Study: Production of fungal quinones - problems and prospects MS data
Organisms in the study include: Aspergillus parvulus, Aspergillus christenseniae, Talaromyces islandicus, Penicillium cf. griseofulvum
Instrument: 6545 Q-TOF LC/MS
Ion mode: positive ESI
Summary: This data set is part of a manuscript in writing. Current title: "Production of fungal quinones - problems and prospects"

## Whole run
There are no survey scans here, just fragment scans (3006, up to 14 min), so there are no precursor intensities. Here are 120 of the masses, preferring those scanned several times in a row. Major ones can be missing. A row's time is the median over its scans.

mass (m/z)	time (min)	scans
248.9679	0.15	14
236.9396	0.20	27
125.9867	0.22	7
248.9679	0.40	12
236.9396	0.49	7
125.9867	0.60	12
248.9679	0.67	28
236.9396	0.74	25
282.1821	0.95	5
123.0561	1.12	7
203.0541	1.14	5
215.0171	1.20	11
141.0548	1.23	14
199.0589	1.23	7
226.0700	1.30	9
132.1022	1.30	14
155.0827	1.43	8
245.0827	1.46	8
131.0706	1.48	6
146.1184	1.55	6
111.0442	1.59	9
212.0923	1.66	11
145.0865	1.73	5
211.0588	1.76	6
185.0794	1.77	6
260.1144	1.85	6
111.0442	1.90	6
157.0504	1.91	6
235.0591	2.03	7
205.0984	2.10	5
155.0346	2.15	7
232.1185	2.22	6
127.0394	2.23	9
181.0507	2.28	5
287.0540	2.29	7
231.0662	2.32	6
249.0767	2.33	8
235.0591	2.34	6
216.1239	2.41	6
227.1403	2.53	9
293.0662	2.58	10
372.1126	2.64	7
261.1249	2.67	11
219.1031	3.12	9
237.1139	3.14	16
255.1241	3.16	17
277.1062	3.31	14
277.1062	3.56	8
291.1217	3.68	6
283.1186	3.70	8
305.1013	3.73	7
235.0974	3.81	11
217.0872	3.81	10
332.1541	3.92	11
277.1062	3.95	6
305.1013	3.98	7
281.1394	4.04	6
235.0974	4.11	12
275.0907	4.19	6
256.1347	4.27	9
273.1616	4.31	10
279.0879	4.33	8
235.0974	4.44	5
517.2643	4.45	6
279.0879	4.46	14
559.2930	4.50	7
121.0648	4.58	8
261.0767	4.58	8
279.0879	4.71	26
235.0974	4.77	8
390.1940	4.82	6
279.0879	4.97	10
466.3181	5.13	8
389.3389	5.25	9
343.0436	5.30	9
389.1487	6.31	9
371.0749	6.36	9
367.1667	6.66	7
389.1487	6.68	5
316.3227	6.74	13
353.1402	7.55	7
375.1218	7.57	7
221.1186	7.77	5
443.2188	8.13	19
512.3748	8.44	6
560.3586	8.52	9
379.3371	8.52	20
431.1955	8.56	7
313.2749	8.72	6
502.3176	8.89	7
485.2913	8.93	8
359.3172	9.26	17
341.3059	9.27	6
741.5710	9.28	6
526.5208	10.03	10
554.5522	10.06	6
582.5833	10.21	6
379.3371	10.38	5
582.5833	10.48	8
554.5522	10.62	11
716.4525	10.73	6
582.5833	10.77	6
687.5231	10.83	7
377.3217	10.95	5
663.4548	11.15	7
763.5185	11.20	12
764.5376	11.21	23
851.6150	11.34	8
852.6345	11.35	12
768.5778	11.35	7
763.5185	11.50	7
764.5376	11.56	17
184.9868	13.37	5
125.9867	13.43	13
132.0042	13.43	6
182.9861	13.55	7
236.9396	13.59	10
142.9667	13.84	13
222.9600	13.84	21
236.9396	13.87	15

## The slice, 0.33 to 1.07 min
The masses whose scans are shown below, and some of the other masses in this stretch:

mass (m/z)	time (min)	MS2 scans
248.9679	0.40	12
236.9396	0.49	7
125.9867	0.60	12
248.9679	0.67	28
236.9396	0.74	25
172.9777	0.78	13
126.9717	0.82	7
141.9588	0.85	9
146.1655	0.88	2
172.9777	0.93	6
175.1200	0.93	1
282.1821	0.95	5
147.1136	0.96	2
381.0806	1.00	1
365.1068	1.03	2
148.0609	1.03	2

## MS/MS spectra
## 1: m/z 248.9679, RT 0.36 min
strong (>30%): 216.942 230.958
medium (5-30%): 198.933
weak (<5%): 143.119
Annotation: Likely inorganic or metal-containing ion. (p = 0.80)

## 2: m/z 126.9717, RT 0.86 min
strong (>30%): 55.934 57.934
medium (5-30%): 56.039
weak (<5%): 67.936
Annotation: Likely inorganic or metal-containing ion. A better scan would help confirm this. (p = 0.70)

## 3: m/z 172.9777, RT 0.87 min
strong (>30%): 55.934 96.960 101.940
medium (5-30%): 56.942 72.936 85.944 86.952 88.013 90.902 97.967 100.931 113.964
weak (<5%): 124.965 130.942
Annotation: Likely inorganic or metal-containing ion. (p = 0.80)

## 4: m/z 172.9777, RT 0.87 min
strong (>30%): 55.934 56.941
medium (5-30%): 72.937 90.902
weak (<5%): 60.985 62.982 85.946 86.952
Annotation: Likely inorganic or metal-containing ion. (p = 0.80)

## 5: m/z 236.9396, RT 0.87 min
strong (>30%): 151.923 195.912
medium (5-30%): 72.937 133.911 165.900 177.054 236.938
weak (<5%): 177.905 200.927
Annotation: Likely inorganic or metal-containing ion. (p = 0.80)

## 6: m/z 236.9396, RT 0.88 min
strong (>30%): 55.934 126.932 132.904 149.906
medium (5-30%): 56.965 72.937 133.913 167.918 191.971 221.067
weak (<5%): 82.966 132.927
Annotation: Likely inorganic or metal-containing ion. (p = 0.80)

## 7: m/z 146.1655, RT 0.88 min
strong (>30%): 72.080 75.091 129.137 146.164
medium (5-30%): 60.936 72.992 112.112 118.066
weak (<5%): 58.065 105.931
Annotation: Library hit: spermidine; C7H19N3; [M+H]+; NCCCCNCCCN. (Organic nitrogen compounds / Organonitrogen compounds)

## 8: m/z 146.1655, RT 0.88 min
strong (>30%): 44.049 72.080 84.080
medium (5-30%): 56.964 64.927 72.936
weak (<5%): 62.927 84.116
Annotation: C7H20N3+; most likely C7H19N3 as [M+H]+. No structure assigned. Some main peaks are unassigned, so the spectrum may be mixed.

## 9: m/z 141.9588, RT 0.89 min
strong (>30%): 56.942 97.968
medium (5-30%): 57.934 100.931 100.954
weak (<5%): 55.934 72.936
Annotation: Likely inorganic or metal-containing ion. (p = 0.80)

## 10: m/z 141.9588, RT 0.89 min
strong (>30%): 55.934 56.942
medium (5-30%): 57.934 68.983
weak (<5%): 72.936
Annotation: Likely inorganic or metal-containing ion. (p = 0.80)

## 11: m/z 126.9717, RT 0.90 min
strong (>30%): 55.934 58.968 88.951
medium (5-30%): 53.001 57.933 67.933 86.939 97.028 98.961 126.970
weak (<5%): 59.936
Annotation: Likely inorganic or metal-containing ion. A better scan would help confirm this. (p = 0.69)

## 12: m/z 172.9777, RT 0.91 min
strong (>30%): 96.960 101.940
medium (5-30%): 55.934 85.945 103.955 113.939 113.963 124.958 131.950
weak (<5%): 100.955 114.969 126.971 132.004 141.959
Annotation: Likely inorganic or metal-containing ion. (p = 0.80)

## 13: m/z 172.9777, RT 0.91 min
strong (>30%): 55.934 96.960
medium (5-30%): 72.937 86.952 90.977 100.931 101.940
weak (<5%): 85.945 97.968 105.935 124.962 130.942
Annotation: Likely inorganic or metal-containing ion. (p = 0.80)

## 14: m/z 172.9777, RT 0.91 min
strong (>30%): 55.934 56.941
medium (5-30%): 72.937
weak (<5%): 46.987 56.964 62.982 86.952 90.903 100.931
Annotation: Likely inorganic or metal-containing ion. (p = 0.80)

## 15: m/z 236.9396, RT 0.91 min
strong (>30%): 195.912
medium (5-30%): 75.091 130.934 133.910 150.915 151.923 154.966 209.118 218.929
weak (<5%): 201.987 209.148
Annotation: Likely inorganic or metal-containing ion. A better scan would help confirm this. (p = 0.78)

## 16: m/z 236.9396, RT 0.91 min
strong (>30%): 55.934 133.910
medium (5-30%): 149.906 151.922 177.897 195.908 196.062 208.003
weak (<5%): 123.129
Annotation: Likely inorganic or metal-containing ion. (p = 0.80)

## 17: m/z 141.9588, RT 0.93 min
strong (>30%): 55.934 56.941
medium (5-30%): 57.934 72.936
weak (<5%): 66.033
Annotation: Likely inorganic or metal-containing ion. (p = 0.80)

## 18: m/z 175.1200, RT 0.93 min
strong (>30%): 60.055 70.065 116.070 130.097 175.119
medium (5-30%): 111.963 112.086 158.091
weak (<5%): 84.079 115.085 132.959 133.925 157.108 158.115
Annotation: Putatively Arginine (C6H14N4O2, [M+H]+): N=C(N)NCCCC(N)C(=O)O Regioisomers cannot be ruled out by MS2. (Organic acids and derivatives > Carboxylic acids and derivatives)

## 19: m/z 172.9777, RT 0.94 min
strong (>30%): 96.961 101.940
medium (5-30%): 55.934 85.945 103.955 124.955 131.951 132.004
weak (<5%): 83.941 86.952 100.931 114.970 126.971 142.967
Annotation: Likely inorganic or metal-containing ion. (p = 0.80)

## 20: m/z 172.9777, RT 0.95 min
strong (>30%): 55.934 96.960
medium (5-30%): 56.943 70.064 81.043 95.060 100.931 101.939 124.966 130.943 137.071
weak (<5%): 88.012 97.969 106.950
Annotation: Likely inorganic or metal-containing ion. (p = 0.80)

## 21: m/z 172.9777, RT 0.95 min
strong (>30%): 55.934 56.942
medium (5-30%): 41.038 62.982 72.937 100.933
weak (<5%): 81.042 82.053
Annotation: Likely inorganic or metal-containing ion. (p = 0.80)

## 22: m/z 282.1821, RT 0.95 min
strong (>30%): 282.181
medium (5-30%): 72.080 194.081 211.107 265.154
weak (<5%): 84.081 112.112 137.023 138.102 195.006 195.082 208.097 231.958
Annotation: C14H24N3O3+; most likely C14H23N3O3 as [M+H]+. No structure assigned. (p = 0.98) Class: Benzene and substituted derivatives.

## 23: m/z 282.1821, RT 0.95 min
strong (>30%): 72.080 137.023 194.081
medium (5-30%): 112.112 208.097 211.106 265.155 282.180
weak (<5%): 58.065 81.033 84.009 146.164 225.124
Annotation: C14H24N3O3+; most likely C14H23N3O3 as [M+H]+. No structure assigned. (p = 0.99) Class: Benzene and substituted derivatives.

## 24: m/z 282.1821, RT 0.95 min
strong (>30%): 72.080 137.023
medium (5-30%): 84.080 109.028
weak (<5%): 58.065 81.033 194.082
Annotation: C14H24N3O3+; most likely C14H23N3O3 as [M+H]+. No structure assigned. (p = 0.99). Class: Benzene and substituted derivatives.
Chance of each structure for C14H23N3O3 [M+H]+:
  N-[3-(4-aminobutylamino)propyl]-2,3-dihydroxybenzamide, NCCCCNCCCNC(=O)c1cccc(O)c1O, p=0.09
  N-[3-(4-aminobutylamino)propyl]-3,4-dihydroxybenzamide, NCCCCNCCCNC(=O)c1ccc(O)c(O)c1, p=0.09
  NCCCCNCCCNC(=O)c1cc(O)ccc1O (in silico), p=0.06
  NCCCNCCCCNC(=O)c1cc(O)ccc1O (in silico), p=0.03
  none of these, p=0.73

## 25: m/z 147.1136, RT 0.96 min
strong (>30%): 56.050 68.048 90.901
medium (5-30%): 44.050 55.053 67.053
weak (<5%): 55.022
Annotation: Ion formula C6H15N2O2+; adduct and structure open. (p = 1.00)

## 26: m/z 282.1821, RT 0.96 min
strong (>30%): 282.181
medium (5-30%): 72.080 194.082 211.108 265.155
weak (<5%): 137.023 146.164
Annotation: C14H24N3O3+; most likely C14H23N3O3 as [M+H]+. No structure assigned. (p = 0.99) Class: Benzene and substituted derivatives.

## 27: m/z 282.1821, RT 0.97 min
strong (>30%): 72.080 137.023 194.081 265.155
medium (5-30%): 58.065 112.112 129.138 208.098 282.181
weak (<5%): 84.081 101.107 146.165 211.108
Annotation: C14H24N3O3+; most likely C14H23N3O3 as [M+H]+. No structure assigned. (p = 1.00) Class: Benzene and substituted derivatives.

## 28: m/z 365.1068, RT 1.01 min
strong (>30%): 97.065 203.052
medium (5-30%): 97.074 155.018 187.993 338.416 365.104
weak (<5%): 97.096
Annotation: Losses from the precursor: C6H10O5 to 203.052. C12H22NaO11+; most likely C12H22O11 as [M+Na]+. No structure assigned. (p = 0.70) Class: Organooxygen compounds.

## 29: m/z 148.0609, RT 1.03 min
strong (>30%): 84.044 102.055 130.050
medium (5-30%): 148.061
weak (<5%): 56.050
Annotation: glutamic acid, C5H9NO4, [M+H]+, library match (level 2). SMILES OC(=O)CCC(N)C(=O)O. (Carboxylic acids and derivatives)

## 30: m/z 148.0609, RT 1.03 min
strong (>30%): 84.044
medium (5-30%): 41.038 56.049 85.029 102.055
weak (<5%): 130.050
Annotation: Level 2: glutamic acid | C5H9NO4 | [M+H]+ | NC(CCC(=O)O)C(=O)O. Belongs to Organic acids and derivatives / Carboxylic acids and derivatives.

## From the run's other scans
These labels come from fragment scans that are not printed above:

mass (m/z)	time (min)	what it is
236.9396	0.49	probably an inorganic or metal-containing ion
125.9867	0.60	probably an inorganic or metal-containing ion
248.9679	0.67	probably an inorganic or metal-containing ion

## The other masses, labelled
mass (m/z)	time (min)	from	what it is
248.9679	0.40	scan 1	probably an inorganic or metal-containing ion
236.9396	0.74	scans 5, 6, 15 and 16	probably an inorganic or metal-containing ion
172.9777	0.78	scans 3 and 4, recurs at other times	probably an inorganic or metal-containing ion (perhaps background, or a peak's tail)
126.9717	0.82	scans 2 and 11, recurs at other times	probably an inorganic or metal-containing ion (perhaps background, or a peak's tail)
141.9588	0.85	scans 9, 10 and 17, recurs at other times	probably an inorganic or metal-containing ion (perhaps background, or a peak's tail)
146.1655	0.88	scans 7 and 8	putatively spermidine, C7H19N3 [M+H]+
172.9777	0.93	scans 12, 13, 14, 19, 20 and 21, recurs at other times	probably an inorganic or metal-containing ion (perhaps background, or a peak's tail)
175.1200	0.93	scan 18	putatively Arginine, C6H14N4O2 [M+H]+
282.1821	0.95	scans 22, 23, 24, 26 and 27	probably C14H23N3O3 [M+H]+
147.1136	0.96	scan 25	C6H15N2O2+
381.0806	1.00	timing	probably [M+K]+ of the molecule that gives 365.1068 (C12H22O11)
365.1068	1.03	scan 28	probably C12H22O11 [M+Na]+
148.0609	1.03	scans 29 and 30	putatively glutamic acid, C5H9NO4 [M+H]+

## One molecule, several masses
- At 1.03 min, 2 masses probably come from one molecule, C12H22O11: 365.1068 [M+Na]+ and 381.0806 [M+K]+.